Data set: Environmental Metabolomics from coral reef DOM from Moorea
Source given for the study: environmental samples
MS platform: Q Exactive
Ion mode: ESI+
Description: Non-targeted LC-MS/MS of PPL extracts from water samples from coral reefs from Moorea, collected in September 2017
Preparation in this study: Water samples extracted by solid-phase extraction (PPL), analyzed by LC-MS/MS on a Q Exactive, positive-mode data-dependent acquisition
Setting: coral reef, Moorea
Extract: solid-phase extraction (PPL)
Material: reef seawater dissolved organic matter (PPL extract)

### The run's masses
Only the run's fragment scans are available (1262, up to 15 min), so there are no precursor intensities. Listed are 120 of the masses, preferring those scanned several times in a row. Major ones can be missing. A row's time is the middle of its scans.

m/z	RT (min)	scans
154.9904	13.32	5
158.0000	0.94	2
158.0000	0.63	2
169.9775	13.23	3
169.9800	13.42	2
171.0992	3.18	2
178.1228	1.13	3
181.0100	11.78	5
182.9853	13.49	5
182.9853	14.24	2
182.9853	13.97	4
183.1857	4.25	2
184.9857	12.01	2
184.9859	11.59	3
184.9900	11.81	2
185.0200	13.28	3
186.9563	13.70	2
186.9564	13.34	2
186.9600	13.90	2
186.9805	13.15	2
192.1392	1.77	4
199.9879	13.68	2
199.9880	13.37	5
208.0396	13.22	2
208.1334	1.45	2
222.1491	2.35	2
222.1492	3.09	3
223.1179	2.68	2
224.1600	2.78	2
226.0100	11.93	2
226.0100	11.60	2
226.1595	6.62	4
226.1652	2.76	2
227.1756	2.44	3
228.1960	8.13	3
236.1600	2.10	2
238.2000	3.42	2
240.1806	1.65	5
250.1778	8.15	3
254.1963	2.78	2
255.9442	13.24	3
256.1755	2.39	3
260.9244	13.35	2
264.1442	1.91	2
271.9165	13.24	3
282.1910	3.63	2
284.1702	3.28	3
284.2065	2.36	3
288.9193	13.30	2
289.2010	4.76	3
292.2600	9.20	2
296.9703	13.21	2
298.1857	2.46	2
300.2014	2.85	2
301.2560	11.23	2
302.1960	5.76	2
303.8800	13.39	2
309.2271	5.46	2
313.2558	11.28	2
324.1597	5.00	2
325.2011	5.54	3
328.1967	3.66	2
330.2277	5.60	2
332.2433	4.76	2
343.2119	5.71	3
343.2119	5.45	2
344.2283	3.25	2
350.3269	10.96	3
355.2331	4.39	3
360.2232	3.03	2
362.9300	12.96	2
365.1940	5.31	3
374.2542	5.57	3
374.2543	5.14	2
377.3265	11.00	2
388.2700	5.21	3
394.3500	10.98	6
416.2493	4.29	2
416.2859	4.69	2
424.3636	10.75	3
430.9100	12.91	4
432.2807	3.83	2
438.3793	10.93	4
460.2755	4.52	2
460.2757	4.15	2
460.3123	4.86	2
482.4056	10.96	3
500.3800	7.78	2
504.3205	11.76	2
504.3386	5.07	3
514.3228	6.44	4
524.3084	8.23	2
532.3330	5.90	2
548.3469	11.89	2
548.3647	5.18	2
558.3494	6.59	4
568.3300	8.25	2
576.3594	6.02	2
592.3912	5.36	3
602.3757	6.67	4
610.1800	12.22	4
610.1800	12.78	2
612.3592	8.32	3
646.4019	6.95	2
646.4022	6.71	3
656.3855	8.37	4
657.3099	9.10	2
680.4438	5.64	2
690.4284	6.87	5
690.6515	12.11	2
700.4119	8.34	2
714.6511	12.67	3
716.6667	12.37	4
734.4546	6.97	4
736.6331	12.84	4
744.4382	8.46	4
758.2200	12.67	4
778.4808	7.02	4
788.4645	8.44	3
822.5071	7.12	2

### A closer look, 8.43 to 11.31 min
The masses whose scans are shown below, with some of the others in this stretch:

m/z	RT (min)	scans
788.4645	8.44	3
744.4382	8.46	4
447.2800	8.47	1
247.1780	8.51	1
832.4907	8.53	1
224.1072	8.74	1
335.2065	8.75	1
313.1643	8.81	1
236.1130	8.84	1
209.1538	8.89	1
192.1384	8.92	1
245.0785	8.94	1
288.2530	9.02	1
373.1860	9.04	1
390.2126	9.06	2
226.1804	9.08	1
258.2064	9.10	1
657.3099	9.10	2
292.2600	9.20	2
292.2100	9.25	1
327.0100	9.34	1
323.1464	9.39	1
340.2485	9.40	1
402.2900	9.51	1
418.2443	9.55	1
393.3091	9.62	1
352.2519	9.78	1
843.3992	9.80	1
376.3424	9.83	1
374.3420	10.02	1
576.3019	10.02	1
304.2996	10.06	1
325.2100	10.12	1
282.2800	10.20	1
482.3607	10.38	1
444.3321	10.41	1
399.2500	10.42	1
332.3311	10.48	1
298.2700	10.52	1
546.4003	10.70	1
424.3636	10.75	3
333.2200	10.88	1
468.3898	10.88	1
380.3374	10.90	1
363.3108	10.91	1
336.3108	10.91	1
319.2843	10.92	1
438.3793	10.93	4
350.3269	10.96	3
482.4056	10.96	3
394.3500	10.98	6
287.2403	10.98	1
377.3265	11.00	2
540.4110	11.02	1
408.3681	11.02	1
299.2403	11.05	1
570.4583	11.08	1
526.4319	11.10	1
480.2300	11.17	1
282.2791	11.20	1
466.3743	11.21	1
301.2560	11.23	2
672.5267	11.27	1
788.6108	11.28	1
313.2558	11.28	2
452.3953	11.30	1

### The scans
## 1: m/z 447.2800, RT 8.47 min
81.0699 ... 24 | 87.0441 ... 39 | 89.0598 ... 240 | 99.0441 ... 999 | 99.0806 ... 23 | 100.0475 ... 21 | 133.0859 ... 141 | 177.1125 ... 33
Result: Low-mass fragments fit 133.0859 C6H13O3+, 99.0441 C5H7O2+, 89.0598 C4H9O2+. Candidate ion formulas, none certain: C20H39N4O7+, score 0.08.

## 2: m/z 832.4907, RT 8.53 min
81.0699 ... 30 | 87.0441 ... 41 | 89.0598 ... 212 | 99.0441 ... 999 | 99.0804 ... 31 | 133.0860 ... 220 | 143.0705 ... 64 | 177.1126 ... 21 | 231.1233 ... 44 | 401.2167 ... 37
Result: C38H74NO18+; most likely C38H70O18 as [M+NH4]+. No structure assigned.
Peak formulas, by exact mass: 87.0441 = C4H7O2+ | 89.0598 = C4H9O2+ | 99.0441 = C5H7O2+ | 133.0860 = C6H13O3+ | 143.0705 = C7H11O3+ | 231.1233 = C11H19O5+

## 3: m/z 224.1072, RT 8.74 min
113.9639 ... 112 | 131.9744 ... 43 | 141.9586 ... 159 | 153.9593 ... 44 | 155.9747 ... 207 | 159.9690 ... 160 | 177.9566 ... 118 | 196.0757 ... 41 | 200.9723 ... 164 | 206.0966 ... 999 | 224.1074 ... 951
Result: Best ion formula, uncertain: C15H14NO+. The call may need more than this one scan.
Peak formulas, by exact mass: 196.0757 = C13H10NO+ (C2H4 lost) | 206.0966 = C15H12N+ (H2O lost) | 224.1074 = C15H14NO+ precursor

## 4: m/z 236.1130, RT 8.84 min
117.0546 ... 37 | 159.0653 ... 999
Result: Likely triacetin, CC(=O)OCC(COC(C)=O)OC(C)=O or a close isomer (C9H14O6, [M+NH4]+).
Possible structures for C9H14O6 [M+NH4]+ (probability): triacetin, CC(=O)OCC(COC(C)=O)OC(C)=O: 0.45 | other: 0.55
Peak formulas, by exact mass: 159.0653 = C7H11O4+ (C2H7NO2 lost)

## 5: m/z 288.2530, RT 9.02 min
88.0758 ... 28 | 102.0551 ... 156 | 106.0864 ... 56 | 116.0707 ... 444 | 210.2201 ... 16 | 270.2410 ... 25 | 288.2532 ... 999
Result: Tentatively 2-(dodecylamino)-3-hydroxybutanoic acid, CCCCCCCCCCCCNC(C(=O)O)C(C)O or a related isomer (C16H33NO3, [M+H]+).
Peak formulas, by exact mass: 88.0758 = C4H10NO+ | 102.0551 = C4H8NO2+ (C12H26O lost) | 106.0864 = C4H12NO2+ (C12H22O lost) | 116.0707 = C5H10NO2+ (C11H24O lost) | 288.2532 = C16H34NO3+ precursor

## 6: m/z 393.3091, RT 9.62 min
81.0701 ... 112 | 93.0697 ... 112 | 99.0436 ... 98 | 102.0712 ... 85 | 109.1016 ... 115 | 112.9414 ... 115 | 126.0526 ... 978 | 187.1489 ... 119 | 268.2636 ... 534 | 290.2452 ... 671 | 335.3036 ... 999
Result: Low-mass fragments fit 109.1016 C8H13+, 93.0697 C7H9+, 81.0701 C6H9+.

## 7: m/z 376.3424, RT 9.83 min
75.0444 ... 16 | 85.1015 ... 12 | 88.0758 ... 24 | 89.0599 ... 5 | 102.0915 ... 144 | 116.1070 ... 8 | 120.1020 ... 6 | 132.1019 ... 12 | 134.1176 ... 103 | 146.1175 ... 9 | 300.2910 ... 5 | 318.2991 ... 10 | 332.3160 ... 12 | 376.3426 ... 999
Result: Ion formula C21H46NO4+; adduct and structure open. Likely class: Organonitrogen compounds.
Peak formulas, by exact mass: 75.0444 = C3H7O2+ | 85.1015 = C6H13+ | 88.0758 = C4H10NO+ | 102.0915 = C5H12NO+ | 116.1070 = C6H14NO+ | 120.1020 = C5H14NO2+ | 132.1019 = C6H14NO2+ | 134.1176 = C6H16NO2+ | 146.1175 = C7H16NO2+ | 332.3160 = C19H42NO3+ (C2H4O lost) | 376.3426 = C21H46NO4+ precursor

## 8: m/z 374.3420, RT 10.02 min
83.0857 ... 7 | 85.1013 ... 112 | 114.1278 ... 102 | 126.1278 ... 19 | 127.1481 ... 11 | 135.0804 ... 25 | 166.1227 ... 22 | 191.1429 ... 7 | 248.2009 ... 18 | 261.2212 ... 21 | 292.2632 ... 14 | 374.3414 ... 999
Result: C25H44NO+; most likely C25H43NO as [M+H]+. No structure assigned. Likely class: Benzene and substituted derivatives.
Peak formulas, by exact mass: 83.0857 = C6H11+ | 85.1013 = C6H13+ | 114.1278 = C7H16N+ | 126.1278 = C8H16N+ | 127.1481 = C9H19+ | 135.0804 = C9H11O+ | 166.1227 = C10H16NO+ | 191.1429 = C13H19O+ (C12H25N lost) | 248.2009 = C16H26NO+ (C9H18 lost) | 261.2212 = C18H29O+ (C7H15N lost) | 292.2632 = C19H34NO+ (C6H10 lost) | 374.3414 = C25H44NO+ precursor

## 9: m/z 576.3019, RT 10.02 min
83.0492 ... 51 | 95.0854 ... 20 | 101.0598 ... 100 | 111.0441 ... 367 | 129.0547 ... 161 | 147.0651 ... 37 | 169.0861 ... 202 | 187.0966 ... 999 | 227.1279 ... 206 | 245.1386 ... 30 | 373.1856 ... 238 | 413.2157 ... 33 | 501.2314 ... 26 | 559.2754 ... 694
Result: C27H46NO12+; most likely C27H42O12 as [M+NH4]+. No structure assigned.
Peak formulas, by exact mass: 83.0492 = C5H7O+ | 101.0598 = C5H9O2+ | 111.0441 = C6H7O2+ | 129.0547 = C6H9O3+ | 169.0861 = C9H13O3+ | 187.0966 = C9H15O4+ | 227.1279 = C12H19O4+ | 373.1856 = C18H29O8+ | 559.2754 = C27H43O12+ (NH3 lost)

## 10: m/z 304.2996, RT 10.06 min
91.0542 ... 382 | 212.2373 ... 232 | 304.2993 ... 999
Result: [M]+ of C21H38N: Benzododecinium, CCCCCCCCCCCC[N+](C)(C)Cc1ccccc1, or an isomer much like it.
Peak formulas, by exact mass: 91.0542 = C7H7+ | 212.2373 = C14H30N+ (C7H8 lost) | 304.2993 = C21H38N+ precursor

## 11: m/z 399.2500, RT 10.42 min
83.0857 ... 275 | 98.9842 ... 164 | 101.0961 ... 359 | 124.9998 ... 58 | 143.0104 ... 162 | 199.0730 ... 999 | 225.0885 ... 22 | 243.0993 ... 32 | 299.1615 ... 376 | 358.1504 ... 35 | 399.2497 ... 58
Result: Neutral formula C18H39O7P ([M+H]+); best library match Tri(butoxyethyl)phosphate, SMILES CCCCOCCOP(=O)(OCCOCCCC)OCCOCCCC.
Peak formulas, by exact mass: 83.0857 = C6H11+ | 98.9842 = H4O4P+ | 101.0961 = C6H13O+ from *CCOCCCC | 124.9998 = C2H6O4P+ | 143.0104 = C2H8O5P+ | 199.0730 = C6H16O5P+ | 225.0885 = C8H18O5P+ (C10H22O2 lost) | 243.0993 = C8H20O6P+ (C10H20O lost) | 299.1615 = C12H28O6P+ from *OP(=O)(OCCOCCCC)OCCOCCCC | 399.2497 = C18H40O7P+ precursor

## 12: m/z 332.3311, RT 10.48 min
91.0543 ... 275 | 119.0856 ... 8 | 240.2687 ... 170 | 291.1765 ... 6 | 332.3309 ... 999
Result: [M]+ of C23H42N: Benzyl-dimethyl-tetradecylammonium, CCCCCCCCCCCCCC[N+](C)(C)Cc1ccccc1, or an isomer much like it. Likely class: Benzene and substituted derivatives.
Peak formulas, by exact mass: 91.0543 = C7H7+ | 240.2687 = C16H34N+ (C7H8 lost) | 332.3309 = C23H42N+ precursor

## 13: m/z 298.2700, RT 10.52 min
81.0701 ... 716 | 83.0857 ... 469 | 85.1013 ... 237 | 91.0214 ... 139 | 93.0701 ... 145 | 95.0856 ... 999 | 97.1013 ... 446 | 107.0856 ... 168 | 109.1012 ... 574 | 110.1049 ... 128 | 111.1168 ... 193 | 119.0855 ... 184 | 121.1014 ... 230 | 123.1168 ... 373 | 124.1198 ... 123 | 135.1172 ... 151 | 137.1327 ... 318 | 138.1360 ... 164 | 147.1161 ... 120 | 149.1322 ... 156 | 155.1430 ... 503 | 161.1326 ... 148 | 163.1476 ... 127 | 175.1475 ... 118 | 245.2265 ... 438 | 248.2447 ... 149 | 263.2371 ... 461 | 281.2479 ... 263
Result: Low-mass fragments fit 97.1013 C7H13+, 95.0856 C7H11+, 93.0701 C7H9+, 85.1013 C6H13+, 83.0857 C6H11+, 81.0701 C6H9+.

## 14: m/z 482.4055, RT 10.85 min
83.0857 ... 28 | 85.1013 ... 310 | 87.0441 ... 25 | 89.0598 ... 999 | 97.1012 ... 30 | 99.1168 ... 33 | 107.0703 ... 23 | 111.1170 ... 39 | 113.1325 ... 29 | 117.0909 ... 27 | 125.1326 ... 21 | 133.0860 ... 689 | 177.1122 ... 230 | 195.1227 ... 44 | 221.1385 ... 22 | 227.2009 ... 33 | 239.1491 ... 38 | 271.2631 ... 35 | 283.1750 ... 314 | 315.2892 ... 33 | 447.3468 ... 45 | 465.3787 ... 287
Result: C25H56NO7+; most likely C25H52O7 as [M+NH4]+. No structure assigned. Likely class: Organooxygen compounds.
Peak formulas, by exact mass: 85.1013 = C6H13+ | 195.1227 = C8H19O5+ | 283.1750 = C12H27O7+ (C13H29N lost) | 465.3787 = C25H53O7+ (NH3 lost)

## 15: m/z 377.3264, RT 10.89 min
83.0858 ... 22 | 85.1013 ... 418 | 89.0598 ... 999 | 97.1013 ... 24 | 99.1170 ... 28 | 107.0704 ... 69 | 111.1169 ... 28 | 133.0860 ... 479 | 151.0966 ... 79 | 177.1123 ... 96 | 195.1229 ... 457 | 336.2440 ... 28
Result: Ion formula C21H45O5+; adduct and structure open. Likely class: Organooxygen compounds.
Peak formulas, by exact mass: 85.1013 = C6H13+ | 107.0704 = C4H11O3+ | 151.0966 = C6H15O4+ | 195.1229 = C8H19O5+ (C13H26 lost)

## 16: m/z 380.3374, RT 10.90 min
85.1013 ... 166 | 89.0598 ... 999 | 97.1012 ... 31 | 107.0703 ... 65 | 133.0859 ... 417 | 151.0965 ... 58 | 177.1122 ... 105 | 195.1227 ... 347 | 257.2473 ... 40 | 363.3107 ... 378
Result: Likely 3,6,9,12-Tetraoxatetracosan-1-ol, CCCCCCCCCCCCOCCOCCOCCOCCO or a close isomer (C20H42O5, [M+NH4]+). Likely class: Organooxygen compounds.
Peak formulas, by exact mass: 85.1013 = C6H13+ | 107.0703 = C4H11O3+ | 151.0965 = C6H15O4+ | 195.1227 = C8H19O5+ (C12H27N lost) | 363.3107 = C20H43O5+ (NH3 lost)

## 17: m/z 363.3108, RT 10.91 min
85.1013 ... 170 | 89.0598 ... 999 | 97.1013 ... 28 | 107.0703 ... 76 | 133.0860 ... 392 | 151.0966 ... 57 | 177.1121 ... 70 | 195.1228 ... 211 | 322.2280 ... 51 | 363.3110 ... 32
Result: Comes out with scan 16, and the two masses fit one molecule, C20H42O5, as [M+NH4]+ there and [M+H]+ here. That would make the ion C20H43O5+.
Peak formulas, by exact mass: 85.1013 = C6H13+ | 107.0703 = C4H11O3+ | 151.0966 = C6H15O4+ | 195.1228 = C8H19O5+ (C12H24 lost) | 363.3110 = C20H43O5+ precursor

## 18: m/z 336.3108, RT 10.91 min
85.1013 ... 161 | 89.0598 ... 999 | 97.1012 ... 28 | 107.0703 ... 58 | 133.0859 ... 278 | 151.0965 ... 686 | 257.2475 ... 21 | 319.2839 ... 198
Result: Likely Triethylene Glycol Monododecyl Ether, CCCCCCCCCCCCOCCOCCOCCO or a close isomer (C18H38O4, [M+NH4]+). Likely class: Organooxygen compounds.
Peak formulas, by exact mass: 85.1013 = C6H13+ | 107.0703 = C4H11O3+ | 151.0965 = C6H15O4+ (C12H27N lost) | 319.2839 = C18H39O4+ (NH3 lost)

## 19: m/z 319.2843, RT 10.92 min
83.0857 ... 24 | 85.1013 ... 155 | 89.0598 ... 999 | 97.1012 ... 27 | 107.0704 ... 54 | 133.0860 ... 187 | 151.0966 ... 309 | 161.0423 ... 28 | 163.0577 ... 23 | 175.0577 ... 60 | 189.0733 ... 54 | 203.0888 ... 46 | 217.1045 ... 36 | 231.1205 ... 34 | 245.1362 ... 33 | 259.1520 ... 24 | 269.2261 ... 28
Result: Elutes with scan 18, and together they fit one molecule, C18H38O4, as [M+NH4]+ there and [M+H]+ here. Tentative: Triethylene Glycol Monododecyl Ether (C18H38O4, [M+H]+), CCCCCCCCCCCCOCCOCCOCCO, or a close isomer. Chain, branch and double-bond positions are not determined.
Peak formulas, by exact mass: 85.1013 = C6H13+ | 97.1012 = C7H13+ | 107.0704 = C4H11O3+ | 151.0966 = C6H15O4+ (C12H24 lost)

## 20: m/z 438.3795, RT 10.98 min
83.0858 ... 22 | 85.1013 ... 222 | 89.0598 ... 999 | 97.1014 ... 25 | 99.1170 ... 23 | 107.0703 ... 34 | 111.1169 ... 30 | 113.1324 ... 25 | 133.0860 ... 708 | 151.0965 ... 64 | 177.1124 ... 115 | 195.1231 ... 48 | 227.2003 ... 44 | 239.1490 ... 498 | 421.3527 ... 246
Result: C23H52NO6+; most likely C23H48O6 as [M+NH4]+. No structure assigned. Likely class: Organooxygen compounds.
Peak formulas, by exact mass: 85.1013 = C6H13+ | 151.0965 = C6H15O4+ | 195.1231 = C8H19O5+ | 227.2003 = C14H27O2+ | 239.1490 = C10H23O6+ (C13H29N lost) | 421.3527 = C23H49O6+ (NH3 lost)

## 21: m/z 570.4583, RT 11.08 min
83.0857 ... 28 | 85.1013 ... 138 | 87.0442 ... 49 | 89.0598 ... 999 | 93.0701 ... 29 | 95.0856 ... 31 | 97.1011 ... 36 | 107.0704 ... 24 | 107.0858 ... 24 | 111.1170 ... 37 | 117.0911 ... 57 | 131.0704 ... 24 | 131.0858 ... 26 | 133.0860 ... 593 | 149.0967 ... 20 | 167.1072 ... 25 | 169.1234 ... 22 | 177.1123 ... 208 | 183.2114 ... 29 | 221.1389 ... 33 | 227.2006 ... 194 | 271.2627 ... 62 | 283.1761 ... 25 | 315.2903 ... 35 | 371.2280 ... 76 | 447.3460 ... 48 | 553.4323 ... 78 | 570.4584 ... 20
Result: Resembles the [M+NH4]+ spectrum of Polidocanol (CCCCCCCCCCCCOCCOCCOCCOCCOCCOCCOCCOCCOCCO, m/z 600.4681); the precursor differs by -CH2O. Ion C29H64NO9+, neutral C29H60O9. The link is tentative.
Peak formulas, by exact mass: 83.0857 = C6H11+ | 85.1013 = C6H13+ | 87.0442 = C4H7O2+ | 89.0598 = C4H9O2+ | 97.1011 = C7H13+ | 107.0704 = C4H11O3+ | 111.1170 = C8H15+ | 117.0911 = C6H13O2+ | 131.0704 = C6H11O3+ | 133.0860 = C6H13O3+ | 177.1123 = C8H17O4+ | 183.2114 = C13H27+ | 221.1389 = C10H21O5+ | 271.2627 = C17H35O2+ | 283.1761 = C12H27O7+ | 371.2280 = C16H35O9+ (C13H29N lost) | 553.4323 = C29H61O9+ (NH3 lost) | 570.4584 = C29H64NO9+ precursor

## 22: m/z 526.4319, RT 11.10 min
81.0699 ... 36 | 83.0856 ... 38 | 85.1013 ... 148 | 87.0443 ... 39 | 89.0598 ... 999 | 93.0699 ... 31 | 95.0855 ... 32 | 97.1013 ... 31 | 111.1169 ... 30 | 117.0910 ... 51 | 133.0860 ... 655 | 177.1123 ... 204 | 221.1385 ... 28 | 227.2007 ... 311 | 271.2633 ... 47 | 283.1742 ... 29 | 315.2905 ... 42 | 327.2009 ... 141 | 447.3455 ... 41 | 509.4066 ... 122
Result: C27H60NO8+; most likely C27H56O8 as [M+NH4]+. No structure assigned. Likely class: Organooxygen compounds.
Possible structures for C27H56O8 [M+NH4]+ (probability): CCCCCCCCCCCCCOCCOCCOCCOCCOCCOCCOCCO: 0.45 | CC(C)CCCCCCCCCCOCCOCCOCCOCCOCCOCCOCCO: 0.06 | other: 0.49
Peak formulas, by exact mass: 85.1013 = C6H13+ | 117.0910 = C6H13O2+ | 227.2007 = C14H27O2+ | 271.2633 = C17H35O2+ | 327.2009 = C14H31O8+ (C13H29N lost) | 509.4066 = C27H57O8+ (NH3 lost)

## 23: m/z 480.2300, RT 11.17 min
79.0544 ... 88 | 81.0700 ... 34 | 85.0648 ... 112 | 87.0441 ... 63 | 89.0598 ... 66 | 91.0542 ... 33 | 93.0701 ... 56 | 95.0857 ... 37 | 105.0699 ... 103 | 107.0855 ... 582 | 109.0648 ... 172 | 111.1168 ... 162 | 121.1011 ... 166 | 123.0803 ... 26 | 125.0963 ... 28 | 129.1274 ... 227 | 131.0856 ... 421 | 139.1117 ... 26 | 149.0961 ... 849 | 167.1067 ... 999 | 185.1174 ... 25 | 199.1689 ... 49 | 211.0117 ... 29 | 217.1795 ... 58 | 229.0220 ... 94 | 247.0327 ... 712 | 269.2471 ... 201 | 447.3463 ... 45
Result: Low-mass fragments fit 149.0961 C10H13O+, 131.0856 C10H11+, 129.1274 C8H17O+, 121.1011 C9H13+, 111.1168 C8H15+, 109.0648 C7H9O+, 107.0855 C8H11+, 105.0699 C8H9+, 93.0701 C7H9+, 89.0598 C4H9O2+, 87.0441 C4H7O2+, 85.0648 C5H9O+, 79.0544 C6H7+.

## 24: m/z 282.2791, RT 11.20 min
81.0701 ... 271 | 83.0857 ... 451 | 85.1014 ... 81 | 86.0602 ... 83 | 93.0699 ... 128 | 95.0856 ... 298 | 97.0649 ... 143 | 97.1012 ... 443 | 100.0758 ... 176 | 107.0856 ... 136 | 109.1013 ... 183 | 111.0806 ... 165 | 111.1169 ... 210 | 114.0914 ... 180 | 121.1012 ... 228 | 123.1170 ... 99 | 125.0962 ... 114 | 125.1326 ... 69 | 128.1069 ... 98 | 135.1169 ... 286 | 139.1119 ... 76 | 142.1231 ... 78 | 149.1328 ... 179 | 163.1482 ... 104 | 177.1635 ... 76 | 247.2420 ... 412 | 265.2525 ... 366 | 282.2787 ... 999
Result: FA 18:1 amide, C18H35NO, [M+H]+ (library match). The chain is known only by its carbons and double bonds. Class: fatty acid amide.
Peak formulas, by exact mass: 81.0701 = C6H9+ | 83.0857 = C6H11+ (C12H25NO lost) | 85.1014 = C6H13+ (C12H23NO lost) | 86.0602 = C4H8NO+ (C14H28 lost) | 93.0699 = C7H9+ | 95.0856 = C7H11+ (C11H25NO lost) | 97.0649 = C6H9O+ (C12H27N lost) | 97.1012 = C7H13+ (C11H23NO lost) | 100.0758 = C5H10NO+ (C13H26 lost) | 107.0856 = C8H11+ | 109.1013 = C8H13+ (C10H23NO lost) | 111.0806 = C7H11O+ (C11H25N lost) | 111.1169 = C8H15+ (C10H21NO lost) | 114.0914 = C6H12NO+ (C12H24 lost) | 121.1012 = C9H13+ | 123.1170 = C9H15+ (C9H21NO lost) | 125.0962 = C8H13O+ (C10H23N lost) | 125.1326 = C9H17+ (C9H19NO lost) | 128.1069 = C7H14NO+ (C11H22 lost) | 135.1169 = C10H15+ | 139.1119 = C9H15O+ (C9H21N lost) | 142.1231 = C8H16NO+ (C10H20 lost) | 149.1328 = C11H17+ | 247.2420 = C18H31+ (H2O + NH3 lost) | 265.2525 = C18H33O+ (NH3 lost) | 282.2787 = C18H36NO+ precursor

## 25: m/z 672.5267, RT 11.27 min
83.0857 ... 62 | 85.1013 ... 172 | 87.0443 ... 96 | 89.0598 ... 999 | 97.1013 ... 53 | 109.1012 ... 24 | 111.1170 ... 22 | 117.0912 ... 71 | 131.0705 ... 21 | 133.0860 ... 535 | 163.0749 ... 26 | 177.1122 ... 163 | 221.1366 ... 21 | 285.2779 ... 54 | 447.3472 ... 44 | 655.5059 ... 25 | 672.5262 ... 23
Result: C34H74NO11+; most likely C34H70O11 as [M+NH4]+. No structure assigned. Likely class: Organooxygen compounds.
Possible structures for C34H70O11 [M+NH4]+ (probability): CCCCCCCCCCCCCCOCCOCCOCCOCCOCCOCCOCCOCCOCCOCCO: 0.50 | other: 0.50
Peak formulas, by exact mass: 83.0857 = C6H11+ | 85.1013 = C6H13+ | 87.0443 = C4H7O2+ | 89.0598 = C4H9O2+ | 97.1013 = C7H13+ | 117.0912 = C6H13O2+ | 133.0860 = C6H13O3+ | 177.1122 = C8H17O4+ | 285.2779 = C18H37O2+ | 672.5262 = C34H74NO11+ precursor

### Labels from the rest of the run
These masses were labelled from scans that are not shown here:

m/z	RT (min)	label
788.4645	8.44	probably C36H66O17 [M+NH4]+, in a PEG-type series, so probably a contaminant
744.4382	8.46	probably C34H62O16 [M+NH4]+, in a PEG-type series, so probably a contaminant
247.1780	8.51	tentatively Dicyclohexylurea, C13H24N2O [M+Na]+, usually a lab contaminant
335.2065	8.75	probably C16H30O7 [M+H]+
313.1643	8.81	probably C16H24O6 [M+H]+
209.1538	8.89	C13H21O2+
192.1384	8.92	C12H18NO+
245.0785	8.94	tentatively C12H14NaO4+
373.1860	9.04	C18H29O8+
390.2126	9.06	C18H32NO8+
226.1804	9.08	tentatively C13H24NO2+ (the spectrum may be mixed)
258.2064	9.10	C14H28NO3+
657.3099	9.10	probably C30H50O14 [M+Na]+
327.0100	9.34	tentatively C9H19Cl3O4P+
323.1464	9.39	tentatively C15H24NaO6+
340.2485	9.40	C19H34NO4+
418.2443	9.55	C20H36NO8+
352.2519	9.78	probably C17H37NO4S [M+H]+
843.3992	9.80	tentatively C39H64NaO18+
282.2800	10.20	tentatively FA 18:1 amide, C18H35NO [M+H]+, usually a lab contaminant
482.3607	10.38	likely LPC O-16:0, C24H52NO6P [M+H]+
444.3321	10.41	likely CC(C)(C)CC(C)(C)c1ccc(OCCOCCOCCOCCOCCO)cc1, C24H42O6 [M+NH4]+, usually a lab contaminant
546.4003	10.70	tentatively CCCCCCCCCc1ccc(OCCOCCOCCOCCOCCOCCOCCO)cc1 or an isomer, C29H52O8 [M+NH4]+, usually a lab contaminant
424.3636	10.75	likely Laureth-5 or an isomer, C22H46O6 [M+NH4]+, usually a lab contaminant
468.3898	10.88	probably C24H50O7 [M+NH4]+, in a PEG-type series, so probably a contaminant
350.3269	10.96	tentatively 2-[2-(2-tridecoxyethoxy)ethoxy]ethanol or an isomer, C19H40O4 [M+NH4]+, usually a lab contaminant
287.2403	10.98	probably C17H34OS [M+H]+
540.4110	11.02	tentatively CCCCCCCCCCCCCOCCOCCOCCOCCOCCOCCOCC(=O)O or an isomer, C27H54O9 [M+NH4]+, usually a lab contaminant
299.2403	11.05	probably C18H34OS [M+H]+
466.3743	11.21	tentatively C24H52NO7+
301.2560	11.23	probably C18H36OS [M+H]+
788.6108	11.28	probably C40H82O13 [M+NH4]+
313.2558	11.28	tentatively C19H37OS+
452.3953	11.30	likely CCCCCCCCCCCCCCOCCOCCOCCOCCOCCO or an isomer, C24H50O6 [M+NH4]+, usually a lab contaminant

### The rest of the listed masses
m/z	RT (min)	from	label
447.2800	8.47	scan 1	no label
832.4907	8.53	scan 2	probably C38H70O18 [M+NH4]+, in a PEG-type series, so probably a contaminant
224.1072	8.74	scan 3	tentatively C15H14NO+
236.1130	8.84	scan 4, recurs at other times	likely triacetin or an isomer, C9H14O6 [M+NH4]+ (perhaps background, or a peak's tail)
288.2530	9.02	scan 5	tentatively 2-(dodecylamino)-3-hydroxybutanoic acid or an isomer, C16H33NO3 [M+H]+
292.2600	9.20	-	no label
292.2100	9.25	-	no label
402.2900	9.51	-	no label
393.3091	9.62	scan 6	no label
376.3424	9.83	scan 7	C21H46NO4+
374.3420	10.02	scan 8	probably C25H43NO [M+H]+
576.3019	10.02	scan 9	probably C27H42O12 [M+NH4]+
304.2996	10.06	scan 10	Benzododecinium or an isomer, C21H38N [M]+, usually a lab contaminant
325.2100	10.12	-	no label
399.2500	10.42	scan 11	putatively Tri(butoxyethyl)phosphate, C18H39O7P [M+H]+, usually a lab contaminant
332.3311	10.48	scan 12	Benzyl-dimethyl-tetradecylammonium or an isomer, C23H42N [M]+, usually a lab contaminant
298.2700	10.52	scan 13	no label
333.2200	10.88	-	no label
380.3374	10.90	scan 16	likely 3,6,9,12-Tetraoxatetracosan-1-ol or an isomer, C20H42O5 [M+NH4]+, usually a lab contaminant
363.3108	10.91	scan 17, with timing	probably [M+H]+ of the molecule that gives 380.3374 (likely 3,6,9,12-Tetraoxatetracosan-1-ol or an isomer), usually a lab contaminant
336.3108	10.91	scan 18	likely Triethylene Glycol Monododecyl Ether or an isomer, C18H38O4 [M+NH4]+, usually a lab contaminant
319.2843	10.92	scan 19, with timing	probably [M+H]+ of the molecule that gives 336.3108 (likely Triethylene Glycol Monododecyl Ether or an isomer), usually a lab contaminant
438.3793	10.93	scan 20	probably C23H48O6 [M+NH4]+
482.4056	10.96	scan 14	probably C25H52O7 [M+NH4]+
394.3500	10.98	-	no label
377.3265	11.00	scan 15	C21H45O5+
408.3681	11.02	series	likely an ethoxylated polymer, one of a series with steps of C2H4O
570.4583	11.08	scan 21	probably C29H60O9 [M+NH4]+
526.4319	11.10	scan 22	probably C27H56O8 [M+NH4]+
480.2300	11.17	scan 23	no label
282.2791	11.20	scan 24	putatively FA 18:1 amide, C18H35NO [M+H]+, usually a lab contaminant
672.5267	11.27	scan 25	probably C34H70O11 [M+NH4]+

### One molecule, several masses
- At 10.90 min, 2 masses probably come from one molecule, likely 3,6,9,12-Tetraoxatetracosan-1-ol or an isomer (C20H42O5), usually a lab contaminant: 380.3374 [M+NH4]+ and 363.3108 [M+H]+.
- At 10.91 min, 2 masses probably come from one molecule, likely Triethylene Glycol Monododecyl Ether or an isomer (C18H38O4), usually a lab contaminant: 336.3108 [M+NH4]+ and 319.2843 [M+H]+.